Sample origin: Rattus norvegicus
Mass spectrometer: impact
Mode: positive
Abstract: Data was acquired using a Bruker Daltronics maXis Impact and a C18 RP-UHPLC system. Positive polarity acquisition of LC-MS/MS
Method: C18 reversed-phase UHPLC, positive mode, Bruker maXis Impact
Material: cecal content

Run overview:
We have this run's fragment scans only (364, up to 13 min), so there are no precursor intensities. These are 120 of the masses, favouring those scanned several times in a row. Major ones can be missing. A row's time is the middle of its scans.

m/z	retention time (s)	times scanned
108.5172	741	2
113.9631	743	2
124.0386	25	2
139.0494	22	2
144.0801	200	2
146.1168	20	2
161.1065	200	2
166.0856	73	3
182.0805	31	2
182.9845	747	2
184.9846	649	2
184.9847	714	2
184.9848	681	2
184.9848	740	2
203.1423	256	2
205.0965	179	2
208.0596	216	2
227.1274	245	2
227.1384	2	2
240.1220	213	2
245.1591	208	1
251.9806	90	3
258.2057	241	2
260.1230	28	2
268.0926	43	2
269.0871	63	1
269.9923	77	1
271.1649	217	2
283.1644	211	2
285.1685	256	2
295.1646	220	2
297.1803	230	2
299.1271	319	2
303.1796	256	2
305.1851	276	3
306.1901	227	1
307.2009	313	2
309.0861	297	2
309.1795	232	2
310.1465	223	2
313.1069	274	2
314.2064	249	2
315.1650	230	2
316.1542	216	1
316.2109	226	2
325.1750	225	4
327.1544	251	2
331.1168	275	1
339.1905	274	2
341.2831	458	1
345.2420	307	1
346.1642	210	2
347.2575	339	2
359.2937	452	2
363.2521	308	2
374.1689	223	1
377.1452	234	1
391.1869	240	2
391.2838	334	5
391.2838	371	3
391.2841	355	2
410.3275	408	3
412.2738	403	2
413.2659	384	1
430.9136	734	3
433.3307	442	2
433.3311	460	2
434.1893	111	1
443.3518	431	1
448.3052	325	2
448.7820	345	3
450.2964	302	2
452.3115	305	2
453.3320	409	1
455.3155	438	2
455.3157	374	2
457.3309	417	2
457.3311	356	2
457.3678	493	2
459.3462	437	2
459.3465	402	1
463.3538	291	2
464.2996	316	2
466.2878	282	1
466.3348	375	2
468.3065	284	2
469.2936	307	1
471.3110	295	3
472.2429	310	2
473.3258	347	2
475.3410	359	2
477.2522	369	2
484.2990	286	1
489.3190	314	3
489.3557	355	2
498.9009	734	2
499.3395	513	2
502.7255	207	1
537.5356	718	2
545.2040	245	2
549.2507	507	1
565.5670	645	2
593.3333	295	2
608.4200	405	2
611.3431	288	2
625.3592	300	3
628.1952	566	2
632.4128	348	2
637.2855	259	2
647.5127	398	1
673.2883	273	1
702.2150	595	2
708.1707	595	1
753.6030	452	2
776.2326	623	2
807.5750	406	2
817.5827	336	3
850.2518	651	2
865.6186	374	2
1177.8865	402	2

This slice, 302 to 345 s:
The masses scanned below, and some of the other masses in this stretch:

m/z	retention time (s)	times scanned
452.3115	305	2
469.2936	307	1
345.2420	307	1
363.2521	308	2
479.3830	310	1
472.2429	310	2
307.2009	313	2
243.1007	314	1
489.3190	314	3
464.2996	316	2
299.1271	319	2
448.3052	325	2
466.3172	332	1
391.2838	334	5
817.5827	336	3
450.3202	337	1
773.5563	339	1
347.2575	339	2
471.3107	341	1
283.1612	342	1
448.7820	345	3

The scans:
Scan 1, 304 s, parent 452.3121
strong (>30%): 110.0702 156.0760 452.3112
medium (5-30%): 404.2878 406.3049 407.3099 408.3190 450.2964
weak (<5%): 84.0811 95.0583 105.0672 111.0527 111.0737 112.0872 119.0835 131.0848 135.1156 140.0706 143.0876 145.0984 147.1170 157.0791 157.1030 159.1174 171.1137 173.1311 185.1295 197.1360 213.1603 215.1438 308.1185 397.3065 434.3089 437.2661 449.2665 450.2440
Likely formula C24H41N3O5 ([M+H]+, ion C24H42N3O5+). Confidence 0.91.
Ranked candidates for C24H41N3O5 [M+H]+: O=C(O)CCCCCCCCCCCCCCCCC(=O)NC(Cc1cnc[nH]1)C(=O)O (in silico) 12% | O=C(CCCCCCCC1OC1CCCCCCCCO)NC(Cc1cnc[nH]1)C(=O)O (in silico) 4% | other 84%
Fragment ions: 84.0811 C5H10N+ | 110.0702 C5H8N3+ | 112.0872 C5H10N3+ | 131.0848 C10H11+ | 135.1156 C10H15+ | 140.0706 C7H10NO2+ | 147.1170 C11H15+ | 156.0760 C6H10N3O2+ | 173.1311 C13H17+ | 213.1603 C11H21N2O2+ | 397.3065 C22H41N2O4+ (C2HNO lost) | 404.2878 C23H38N3O3+ (CH4O2 lost) | 406.3049 C23H40N3O3+ (CH2O2 lost) | 408.3190 C23H42N3O3+ (CO2 lost) | 452.3112 C24H42N3O5+ (precursor)

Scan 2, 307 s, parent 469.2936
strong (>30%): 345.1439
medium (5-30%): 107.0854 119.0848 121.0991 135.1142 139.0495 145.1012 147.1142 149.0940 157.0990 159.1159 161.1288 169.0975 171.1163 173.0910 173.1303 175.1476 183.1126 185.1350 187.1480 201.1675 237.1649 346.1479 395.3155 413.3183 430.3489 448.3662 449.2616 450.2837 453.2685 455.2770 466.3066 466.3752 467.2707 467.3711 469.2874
Small ions: 171.1163 C13H15+, 159.1159 C12H15+, 145.1012 C11H13+, 119.0848 C9H11+, 107.0854 C8H11+. No formula scored well. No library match.

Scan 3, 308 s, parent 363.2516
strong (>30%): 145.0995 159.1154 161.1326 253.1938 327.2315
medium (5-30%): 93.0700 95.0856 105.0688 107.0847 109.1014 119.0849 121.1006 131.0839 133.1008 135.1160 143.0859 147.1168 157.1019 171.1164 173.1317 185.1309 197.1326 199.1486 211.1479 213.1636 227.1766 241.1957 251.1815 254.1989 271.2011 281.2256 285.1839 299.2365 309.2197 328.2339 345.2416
Level 3: related to the [M+H-H2O]+ ion of Cygnocholic acid, CC(CCC(=O)O)C1CC(O)C2C3C(O)CC4CC(O)CCC4(C)C3CCC12C, with -C2H4 (-28.0313 Da). 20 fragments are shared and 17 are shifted. Ion formula C22H35O4+. Treat the relationship as a lead only.
Fragment ions: 93.0700 C7H9+ | 95.0856 C7H11+ | 105.0688 C8H9+ | 107.0847 C8H11+ | 109.1014 C8H13+ | 119.0849 C9H11+ | 121.1006 C9H13+ | 131.0839 C10H11+ | 133.1008 C10H13+ | 135.1160 C10H15+ | 143.0859 C11H11+ | 145.0995 C11H13+ | 147.1168 C11H15+ | 159.1154 C12H15+ | 161.1326 C12H17+ | 171.1164 C13H15+ (C9H20O4 lost) | 173.1317 C13H17+ (C9H18O4 lost) | 185.1309 C14H17+ (C8H18O4 lost) | 199.1486 C15H19+ (C7H16O4 lost) | 213.1636 C16H21+ (C6H14O4 lost) | 241.1957 C18H25+ (C4H10O4 lost) | 285.1839 C19H25O2+ | 309.2197 C22H29O+ (3 H2O lost) | 327.2315 C22H31O2+ (2 H2O lost) | 345.2416 C22H33O3+ (H2O lost)

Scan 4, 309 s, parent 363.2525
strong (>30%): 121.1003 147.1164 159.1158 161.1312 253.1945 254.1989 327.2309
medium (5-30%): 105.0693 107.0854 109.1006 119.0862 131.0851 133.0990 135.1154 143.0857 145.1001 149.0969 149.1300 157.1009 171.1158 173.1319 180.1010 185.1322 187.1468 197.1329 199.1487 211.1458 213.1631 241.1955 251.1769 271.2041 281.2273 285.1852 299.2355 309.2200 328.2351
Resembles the [M+H-H2O]+ spectrum of Muricholic acid (CC(CCC(=O)O)C1CCC2C3C(O)C(O)C4CC(O)CCC4(C)C3CCC12C, m/z 391.2843); the precursor differs by -C2H4. (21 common, 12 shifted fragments) Ion formula C22H35O4+. The scaffold is a hypothesis.
Fragment ions: 105.0693 C8H9+ | 107.0854 C8H11+ | 109.1006 C8H13+ | 121.1003 C9H13+ | 131.0851 C10H11+ | 135.1154 C10H15+ | 143.0857 C11H11+ | 145.1001 C11H13+ | 147.1164 C11H15+ | 157.1009 C12H13+ | 159.1158 C12H15+ | 161.1312 C12H17+ | 171.1158 C13H15+ (C9H20O4 lost) | 173.1319 C13H17+ (C9H18O4 lost) | 185.1322 C14H17+ (C8H18O4 lost) | 187.1468 C14H19+ (C8H16O4 lost) | 197.1329 C15H17+ | 213.1631 C16H21+ (C6H14O4 lost) | 241.1955 C18H25+ (C4H10O4 lost) | 309.2200 C22H29O+ (3 H2O lost) | 327.2309 C22H31O2+ (2 H2O lost)

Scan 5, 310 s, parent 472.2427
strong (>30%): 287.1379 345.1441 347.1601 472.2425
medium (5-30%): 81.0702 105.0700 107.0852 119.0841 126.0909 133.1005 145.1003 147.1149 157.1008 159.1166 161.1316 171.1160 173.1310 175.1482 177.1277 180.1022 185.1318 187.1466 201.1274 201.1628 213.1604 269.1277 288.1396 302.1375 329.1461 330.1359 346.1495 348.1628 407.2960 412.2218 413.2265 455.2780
Likely formula C25H33N3O6 ([M+H]+, ion C25H34N3O6+). A better scan would help confirm this. Confidence 0.83.
Fragment ions: 81.0702 C6H9+ | 105.0700 C8H9+ | 107.0852 C8H11+ | 119.0841 C9H11+ | 126.0909 C7H12NO+ | 133.1005 C10H13+ | 145.1003 C11H13+ | 157.1008 C12H13+ | 159.1166 C12H15+ | 161.1316 C12H17+ | 171.1160 C13H15+ | 173.1310 C13H17+ | 175.1482 C13H19+ | 177.1277 C12H17O+ | 180.1022 C10H14NO2+ | 185.1318 C14H17+ | 187.1466 C14H19+ | 201.1274 C14H17O+ | 201.1628 C15H21+ | 269.1277 C16H17N2O2+ | 287.1379 C16H19N2O3+ (C9H15NO3 lost) | 302.1375 C17H20NO4+ (C8H14N2O2 lost) | 329.1461 C18H21N2O4+ (C7H13NO2 lost) | 345.1441 C18H21N2O5+ (C7H13NO lost) | 412.2218 C23H30N3O4+ (C2H4O2 lost) | 472.2425 C25H34N3O6+ (precursor)

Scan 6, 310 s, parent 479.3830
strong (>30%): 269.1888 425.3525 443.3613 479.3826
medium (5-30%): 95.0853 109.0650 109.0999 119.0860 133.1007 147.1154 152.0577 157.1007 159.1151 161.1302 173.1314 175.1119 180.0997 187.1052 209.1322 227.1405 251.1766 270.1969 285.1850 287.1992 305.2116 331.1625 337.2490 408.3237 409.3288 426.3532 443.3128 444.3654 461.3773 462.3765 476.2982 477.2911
Likely Putrescine-CA, CC(CCC(=O)NCCCCN)C1CCC2C3C(O)CC4CC(O)CCC4(C)C3CC(O)C12C or a close isomer (C28H50N2O4, [M+H]+). Confidence 0.87.
Ranked candidates for C28H50N2O4 [M+H]+: Putrescine-CA, CC(CCC(=O)NCCCCN)C1CCC2C3C(O)CC4CC(O)CCC4(C)C3CC(O)C12C 20% | CC(CCC(=O)NCCCCN)C1CCC2C3C(O)C(O)C4CC(O)CCC4(C)C3CCC12C (in silico) 5% | other 75%
Fragment ions: 95.0853 C7H11+ | 109.0650 C7H9O+ | 109.0999 C8H13+ | 119.0860 C9H11+ | 133.1007 C10H13+ | 147.1154 C11H15+ | 152.0577 C7H8N2O2+• | 157.1007 C12H13+ | 159.1151 C12H15+ | 173.1314 C13H17+ | 175.1119 C12H15O+ | 209.1322 C16H17+ | 227.1405 C16H19O+ | 251.1766 C19H23+ | 305.2116 C19H29O3+ (C9H22N2O lost) | 337.2490 C19H33N2O3+ (C9H18O lost) | 408.3237 C28H42NO+ | 425.3525 C28H45N2O+ (3 H2O lost) | 443.3613 C28H47N2O2+ (2 H2O lost) | 462.3765 C28H50N2O3+• | 479.3826 C28H51N2O4+ (precursor)

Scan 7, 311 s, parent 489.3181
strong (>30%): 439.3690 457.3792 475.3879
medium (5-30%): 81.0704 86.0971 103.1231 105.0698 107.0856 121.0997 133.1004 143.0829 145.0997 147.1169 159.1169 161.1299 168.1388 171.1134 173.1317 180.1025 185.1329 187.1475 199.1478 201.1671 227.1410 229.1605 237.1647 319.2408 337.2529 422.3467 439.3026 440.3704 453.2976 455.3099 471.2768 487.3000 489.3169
Small ions: 173.1317 C13H17+, 159.1169 C12H15+, 147.1169 C11H15+, 133.1004 C10H13+, 107.0856 C8H11+, 105.0698 C8H9+, 103.1231 C5H15N2+, 86.0971 C5H12N+, 81.0704 C6H9+. No formula scored well. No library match.

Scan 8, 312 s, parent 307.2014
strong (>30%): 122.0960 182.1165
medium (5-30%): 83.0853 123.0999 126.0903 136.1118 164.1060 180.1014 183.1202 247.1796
Tentative composition C17H27N2O3+. Confidence 0.51.
Fragment ions: 83.0853 C6H11+ | 122.0960 C8H12N+ (C9H15NO3 lost) | 126.0903 C7H12NO+ (C10H15NO2 lost) | 136.1118 C9H14N+ (C8H13NO3 lost) | 164.1060 C10H14NO+ (C7H13NO2 lost) | 180.1014 C10H14NO2+ (C7H13NO lost) | 182.1165 C10H16NO2+ (C7H11NO lost) | 247.1796 C15H23N2O+ (C2H4O2 lost)

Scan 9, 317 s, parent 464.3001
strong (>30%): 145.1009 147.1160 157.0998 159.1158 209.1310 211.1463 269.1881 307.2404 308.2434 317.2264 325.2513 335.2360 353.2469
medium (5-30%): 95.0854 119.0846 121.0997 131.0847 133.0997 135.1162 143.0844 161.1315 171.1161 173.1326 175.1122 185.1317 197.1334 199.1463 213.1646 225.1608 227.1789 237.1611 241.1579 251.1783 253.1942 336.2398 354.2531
The ion is C26H42NO6+. Confidence 1.00.
Fragment ions: 95.0854 C7H11+ | 119.0846 C9H11+ | 121.0997 C9H13+ | 131.0847 C10H11+ | 133.0997 C10H13+ | 135.1162 C10H15+ | 143.0844 C11H11+ | 145.1009 C11H13+ | 147.1160 C11H15+ | 157.0998 C12H13+ | 159.1158 C12H15+ | 161.1315 C12H17+ | 171.1161 C13H15+ | 173.1326 C13H17+ | 175.1122 C12H15O+ | 185.1317 C14H17+ | 199.1463 C15H19+ | 209.1310 C16H17+ | 211.1463 C16H19+ | 227.1789 C17H23+ | 237.1611 C18H21+ | 241.1579 C17H21O+ | 251.1783 C19H23+ | 253.1942 C19H25+ | 269.1881 C19H25O+ (C7H17NO5 lost) | 307.2404 C23H31+ | 317.2264 C24H29+ | 325.2513 C23H33O+ (C3H9NO5 lost) | 335.2360 C24H31O+ | 353.2469 C24H33O2+

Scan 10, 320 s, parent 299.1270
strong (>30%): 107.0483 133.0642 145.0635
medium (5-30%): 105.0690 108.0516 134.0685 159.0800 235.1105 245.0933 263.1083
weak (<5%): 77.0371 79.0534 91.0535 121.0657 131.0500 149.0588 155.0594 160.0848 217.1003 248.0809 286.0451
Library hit: Enterolactone; C18H18O4; [M+H]+; O=C1OCC(Cc2cccc(O)c2)C1Cc1cccc(O)c1.
Fragment ions: 105.0690 C8H9+ (C10H10O4 lost) | 107.0483 C7H7O+ from *Cc1cccc(O)c1 | 133.0642 C9H9O+ (C9H10O3 lost) | 145.0635 C10H9O+ (C8H10O3 lost) | 149.0588 C9H9O2+ (C9H10O2 lost) | 159.0800 C11H11O+ (C7H8O3 lost) | 217.1003 C17H13+ | 235.1105 C17H15O+ (CH2O2 + H2O lost) | 245.0933 C18H13O+ (3 H2O lost)

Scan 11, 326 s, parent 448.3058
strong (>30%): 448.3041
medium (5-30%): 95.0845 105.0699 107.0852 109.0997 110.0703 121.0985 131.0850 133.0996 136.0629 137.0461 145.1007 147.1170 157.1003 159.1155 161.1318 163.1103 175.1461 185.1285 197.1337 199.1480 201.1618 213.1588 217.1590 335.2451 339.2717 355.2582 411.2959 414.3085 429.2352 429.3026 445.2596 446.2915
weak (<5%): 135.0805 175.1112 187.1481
Tentative composition C26H42NO5+. Confidence 0.69.
Fragment ions: 95.0845 C7H11+ | 105.0699 C8H9+ | 107.0852 C8H11+ | 109.0997 C8H13+ | 131.0850 C10H11+ | 133.0996 C10H13+ | 135.0805 C9H11O+ | 137.0461 C7H7NO2+• | 145.1007 C11H13+ | 147.1170 C11H15+ | 157.1003 C12H13+ | 159.1155 C12H15+ | 161.1318 C12H17+ | 163.1103 C11H15O+ | 175.1112 C12H15O+ | 175.1461 C13H19+ | 187.1481 C14H19+ | 199.1480 C15H19+ | 201.1618 C15H21+ | 217.1590 C15H21O+ | 335.2451 C20H33NO3+• | 448.3041 C26H42NO5+ (precursor)

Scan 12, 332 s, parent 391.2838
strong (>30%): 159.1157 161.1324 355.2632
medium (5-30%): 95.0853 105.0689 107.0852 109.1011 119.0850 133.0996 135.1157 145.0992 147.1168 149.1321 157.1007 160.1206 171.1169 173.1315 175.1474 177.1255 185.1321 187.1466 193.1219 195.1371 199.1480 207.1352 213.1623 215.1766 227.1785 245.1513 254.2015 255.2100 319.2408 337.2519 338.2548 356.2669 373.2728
Likely formula C24H38O4 ([M+H]+, ion C24H39O4+). Confidence 0.81.
Ranked candidates: CC(CCC(=O)O)C1CCC2C3CC(=O)C4CC(O)CCC4(C)C3CCC12C as [M+H]+ 16% | 3beta,7beta-Dihydroxychol-5-en-24-oic Acid, CC(CCC(=O)O)C1CCC2C3C(O)C=C4CC(O)CCC4(C)C3CCC12C as [M+H]+ 6% | Muricholic acid, CC(CCC(=O)O)C1CCC2C3C(O)C(O)C4CC(O)CCC4(C)C3CCC12C as [M+H-H2O]+ 4% | 12alpha-hydroxy-3-oxo-5beta-cholan-24-oate, CC(CCC(=O)O)C1CCC2C3CCC4CC(=O)CCC4(C)C3CC(O)C12C as [M+H]+ 4% | other 70%
Fragment ions: 95.0853 C7H11+ | 105.0689 C8H9+ | 107.0852 C8H11+ | 109.1011 C8H13+ | 119.0850 C9H11+ | 133.0996 C10H13+ | 135.1157 C10H15+ | 147.1168 C11H15+ | 149.1321 C11H17+ | 157.1007 C12H13+ | 159.1157 C12H15+ | 161.1324 C12H17+ | 171.1169 C13H15+ | 173.1315 C13H17+ | 175.1474 C13H19+ | 177.1255 C12H17O+ | 185.1321 C14H17+ | 187.1466 C14H19+ | 193.1219 C12H17O2+ (C12H22O2 lost) | 195.1371 C12H19O2+ (C12H20O2 lost) | 199.1480 C15H19+ (C9H20O4 lost) | 213.1623 C16H21+ (C8H18O4 lost) | 227.1785 C17H23+ (C7H16O4 lost) | 245.1513 C16H21O2+ (C8H18O2 lost) | 255.2100 C19H27+ (C5H12O4 lost) | 319.2408 C24H31+ | 337.2519 C24H33O+ (3 H2O lost) | 355.2632 C24H35O2+ (2 H2O lost) | 373.2728 C24H37O3+ (H2O lost)

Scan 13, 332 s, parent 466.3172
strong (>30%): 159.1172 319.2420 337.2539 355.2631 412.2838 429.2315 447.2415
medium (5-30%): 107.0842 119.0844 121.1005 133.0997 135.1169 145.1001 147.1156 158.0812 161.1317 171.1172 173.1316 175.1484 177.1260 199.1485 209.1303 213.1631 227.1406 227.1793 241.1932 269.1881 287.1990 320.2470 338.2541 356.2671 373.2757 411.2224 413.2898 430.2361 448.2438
The ion is C26H44NO6+. Confidence 0.99. Likely class: Steroids and steroid derivatives.
Fragment ions: 107.0842 C8H11+ | 119.0844 C9H11+ | 121.1005 C9H13+ | 133.0997 C10H13+ | 135.1169 C10H15+ | 145.1001 C11H13+ | 147.1156 C11H15+ | 158.0812 C7H12NO3+ | 159.1172 C12H15+ | 161.1317 C12H17+ | 171.1172 C13H15+ | 173.1316 C13H17+ | 175.1484 C13H19+ | 177.1260 C12H17O+ | 199.1485 C15H19+ | 209.1303 C16H17+ | 213.1631 C16H21+ | 227.1406 C16H19O+ | 227.1793 C17H23+ | 241.1932 C18H25+ | 287.1990 C19H27O2+ (C7H17NO4 lost) | 319.2420 C24H31+ | 338.2541 C16H36NO6+ (C10H8 lost) | 355.2631 C24H35O2+ | 412.2838 C26H38NO3+ (3 H2O lost)

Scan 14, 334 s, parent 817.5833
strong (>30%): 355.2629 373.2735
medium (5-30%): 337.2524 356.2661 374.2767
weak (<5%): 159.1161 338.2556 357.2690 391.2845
The ion is C48H81O10+. Confidence 1.00.
Fragment ions: 159.1161 C12H15+ | 337.2524 C24H33O+ | 355.2629 C24H35O2+ | 373.2735 C24H37O3+

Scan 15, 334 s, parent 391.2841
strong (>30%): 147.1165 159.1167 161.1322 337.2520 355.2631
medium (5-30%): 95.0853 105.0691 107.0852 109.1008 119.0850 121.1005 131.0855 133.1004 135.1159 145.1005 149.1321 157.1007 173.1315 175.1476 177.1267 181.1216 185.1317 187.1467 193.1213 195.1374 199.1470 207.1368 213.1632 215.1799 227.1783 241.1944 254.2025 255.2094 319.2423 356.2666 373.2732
Likely formula C24H38O4 ([M+H]+, ion C24H39O4+). Confidence 0.81. Likely class: Steroids and steroid derivatives.
Ranked candidates: CC(CCC(=O)O)C1CCC2C3CC(=O)C4CC(O)CCC4(C)C3CCC12C as [M+H]+ 16% | 3beta,7beta-Dihydroxychol-5-en-24-oic Acid, CC(CCC(=O)O)C1CCC2C3C(O)C=C4CC(O)CCC4(C)C3CCC12C as [M+H]+ 6% | Muricholic acid, CC(CCC(=O)O)C1CCC2C3C(O)C(O)C4CC(O)CCC4(C)C3CCC12C as [M+H-H2O]+ 4% | 12alpha-hydroxy-3-oxo-5beta-cholan-24-oate, CC(CCC(=O)O)C1CCC2C3CCC4CC(=O)CCC4(C)C3CC(O)C12C as [M+H]+ 4% | other 70%
Fragment ions: 95.0853 C7H11+ | 105.0691 C8H9+ | 107.0852 C8H11+ | 109.1008 C8H13+ | 119.0850 C9H11+ | 121.1005 C9H13+ | 131.0855 C10H11+ | 133.1004 C10H13+ | 135.1159 C10H15+ | 145.1005 C11H13+ | 147.1165 C11H15+ | 149.1321 C11H17+ | 157.1007 C12H13+ | 159.1167 C12H15+ | 161.1322 C12H17+ | 173.1315 C13H17+ | 175.1476 C13H19+ | 177.1267 C12H17O+ | 181.1216 C11H17O2+ | 185.1317 C14H17+ | 187.1467 C14H19+ | 193.1213 C12H17O2+ (C12H22O2 lost) | 195.1374 C12H19O2+ (C12H20O2 lost) | 199.1470 C15H19+ (C9H20O4 lost) | 207.1368 C13H19O2+ (C11H20O2 lost) | 213.1632 C16H21+ (C8H18O4 lost) | 215.1799 C16H23+ (C8H16O4 lost) | 227.1783 C17H23+ (C7H16O4 lost) | 241.1944 C18H25+ (C6H14O4 lost) | 255.2094 C19H27+ (C5H12O4 lost) | 319.2423 C24H31+ | 337.2520 C24H33O+ (3 H2O lost) | 355.2631 C24H35O2+ (2 H2O lost) | 373.2732 C24H37O3+ (H2O lost)

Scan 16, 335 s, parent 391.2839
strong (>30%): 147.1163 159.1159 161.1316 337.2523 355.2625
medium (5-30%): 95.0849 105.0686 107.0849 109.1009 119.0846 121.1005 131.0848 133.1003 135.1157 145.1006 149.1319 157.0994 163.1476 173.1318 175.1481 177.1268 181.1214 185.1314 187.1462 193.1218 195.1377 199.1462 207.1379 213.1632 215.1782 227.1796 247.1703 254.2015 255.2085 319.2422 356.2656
Likely formula C24H38O4 ([M+H]+, ion C24H39O4+). Confidence 0.81.
Ranked candidates: CC(CCC(=O)O)C1CCC2C3CC(=O)C4CC(O)CCC4(C)C3CCC12C as [M+H]+ 16% | 3beta,7beta-Dihydroxychol-5-en-24-oic Acid, CC(CCC(=O)O)C1CCC2C3C(O)C=C4CC(O)CCC4(C)C3CCC12C as [M+H]+ 6% | Muricholic acid, CC(CCC(=O)O)C1CCC2C3C(O)C(O)C4CC(O)CCC4(C)C3CCC12C as [M+H-H2O]+ 4% | 12alpha-hydroxy-3-oxo-5beta-cholan-24-oate, CC(CCC(=O)O)C1CCC2C3CCC4CC(=O)CCC4(C)C3CC(O)C12C as [M+H]+ 4% | other 70%
Fragment ions: 95.0849 C7H11+ | 105.0686 C8H9+ | 107.0849 C8H11+ | 109.1009 C8H13+ | 119.0846 C9H11+ | 121.1005 C9H13+ | 131.0848 C10H11+ | 133.1003 C10H13+ | 135.1157 C10H15+ | 145.1006 C11H13+ | 147.1163 C11H15+ | 149.1319 C11H17+ | 157.0994 C12H13+ | 159.1159 C12H15+ | 161.1316 C12H17+ | 163.1476 C12H19+ | 173.1318 C13H17+ | 175.1481 C13H19+ | 177.1268 C12H17O+ | 181.1214 C11H17O2+ | 185.1314 C14H17+ | 187.1462 C14H19+ | 193.1218 C12H17O2+ (C12H22O2 lost) | 195.1377 C12H19O2+ (C12H20O2 lost) | 199.1462 C15H19+ (C9H20O4 lost) | 207.1379 C13H19O2+ (C11H20O2 lost) | 213.1632 C16H21+ (C8H18O4 lost) | 215.1782 C16H23+ (C8H16O4 lost) | 227.1796 C17H23+ (C7H16O4 lost) | 254.2015 C19H26+• | 255.2085 C19H27+ (C5H12O4 lost) | 319.2422 C24H31+ | 337.2523 C24H33O+ (3 H2O lost) | 355.2625 C24H35O2+ (2 H2O lost)

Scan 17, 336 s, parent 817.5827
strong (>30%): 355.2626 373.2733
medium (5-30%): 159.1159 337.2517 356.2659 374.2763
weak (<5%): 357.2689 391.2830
The ion is C48H81O10+. Confidence 1.00. Likely class: Steroids and steroid derivatives.
Fragment ions: 159.1159 C12H15+ | 337.2517 C24H33O+ | 355.2626 C24H35O2+ | 373.2733 C24H37O3+

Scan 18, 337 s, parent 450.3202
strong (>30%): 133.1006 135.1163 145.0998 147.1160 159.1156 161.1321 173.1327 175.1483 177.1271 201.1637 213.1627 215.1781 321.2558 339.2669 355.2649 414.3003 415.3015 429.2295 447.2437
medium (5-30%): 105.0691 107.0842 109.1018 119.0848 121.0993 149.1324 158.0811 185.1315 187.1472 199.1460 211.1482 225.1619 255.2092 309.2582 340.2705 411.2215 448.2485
[M+H]+ of C26H43NO5. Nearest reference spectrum Glycoursodeoxycholic acid, CC(CCC(=O)NCC(=O)O)C1CCC2C3C(O)CC4CC(O)CCC4(C)C3CCC12C; the fit is partial, so an isomer is as likely. The spectrum does not separate it from glycodeoxycholic acid (CC(CCC(=O)NCC(=O)O)C1CCC2C3CCC4CC(O)CCC4(C)C3CC(O)C12C).
Fragment ions: 107.0842 C8H11+ | 119.0848 C9H11+ | 133.1006 C10H13+ | 135.1163 C10H15+ | 145.0998 C11H13+ | 147.1160 C11H15+ | 149.1324 C11H17+ | 158.0811 C7H12NO3+ | 159.1156 C12H15+ | 161.1321 C12H17+ | 173.1327 C13H17+ | 175.1483 C13H19+ | 177.1271 C12H17O+ | 185.1315 C14H17+ | 187.1472 C14H19+ | 199.1460 C15H19+ | 201.1637 C15H21+ | 211.1482 C16H19+ | 213.1627 C16H21+ | 215.1781 C16H23+ | 225.1619 C17H21+ | 321.2558 C24H33+ | 339.2669 C24H35O+ | 414.3003 C26H40NO3+ (2 H2O lost)

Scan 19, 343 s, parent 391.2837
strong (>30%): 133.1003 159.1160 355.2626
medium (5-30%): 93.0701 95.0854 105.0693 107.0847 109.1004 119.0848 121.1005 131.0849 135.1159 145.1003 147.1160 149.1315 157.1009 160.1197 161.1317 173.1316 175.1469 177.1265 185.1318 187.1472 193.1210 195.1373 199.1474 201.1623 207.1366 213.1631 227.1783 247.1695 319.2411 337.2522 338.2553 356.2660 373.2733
The ion is C24H39O4+. Confidence 1.00.
Fragment ions: 93.0701 C7H9+ | 95.0854 C7H11+ | 105.0693 C8H9+ | 107.0847 C8H11+ | 109.1004 C8H13+ | 119.0848 C9H11+ | 121.1005 C9H13+ | 131.0849 C10H11+ | 133.1003 C10H13+ | 135.1159 C10H15+ | 145.1003 C11H13+ | 147.1160 C11H15+ | 149.1315 C11H17+ | 157.1009 C12H13+ | 159.1160 C12H15+ | 161.1317 C12H17+ | 173.1316 C13H17+ | 175.1469 C13H19+ | 177.1265 C12H17O+ | 185.1318 C14H17+ | 187.1472 C14H19+ | 193.1210 C12H17O2+ (C12H22O2 lost) | 195.1373 C12H19O2+ (C12H20O2 lost) | 199.1474 C15H19+ (C9H20O4 lost) | 201.1623 C15H21+ (C9H18O4 lost) | 207.1366 C13H19O2+ (C11H20O2 lost) | 213.1631 C16H21+ (C8H18O4 lost) | 227.1783 C17H23+ (C7H16O4 lost) | 247.1695 C16H23O2+ (C8H16O2 lost) | 319.2411 C24H31+ | 337.2522 C24H33O+ (3 H2O lost) | 355.2626 C24H35O2+ (2 H2O lost) | 373.2733 C24H37O3+ (H2O lost)

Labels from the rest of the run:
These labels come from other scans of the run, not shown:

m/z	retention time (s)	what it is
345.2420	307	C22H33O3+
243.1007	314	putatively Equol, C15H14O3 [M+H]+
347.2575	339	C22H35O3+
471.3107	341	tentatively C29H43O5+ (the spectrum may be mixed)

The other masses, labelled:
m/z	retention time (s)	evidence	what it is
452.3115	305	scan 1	probably C24H41N3O5 [M+H]+
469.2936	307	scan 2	not assigned
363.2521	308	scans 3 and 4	C22H35O4+
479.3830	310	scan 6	likely Putrescine-CA or an isomer, C28H50N2O4 [M+H]+
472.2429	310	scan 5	probably C25H33N3O6 [M+H]+
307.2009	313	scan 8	tentatively C17H27N2O3+
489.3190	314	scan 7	not assigned
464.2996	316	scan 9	C26H42NO6+
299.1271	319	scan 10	putatively Enterolactone, C18H18O4 [M+H]+
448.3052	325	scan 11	tentatively C26H42NO5+
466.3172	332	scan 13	C26H44NO6+
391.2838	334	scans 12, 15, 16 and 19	probably C24H38O4 [M+H]+
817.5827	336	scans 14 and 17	C48H81O10+
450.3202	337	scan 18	tentatively Glycoursodeoxycholic acid or an isomer, C26H43NO5 [M+H]+
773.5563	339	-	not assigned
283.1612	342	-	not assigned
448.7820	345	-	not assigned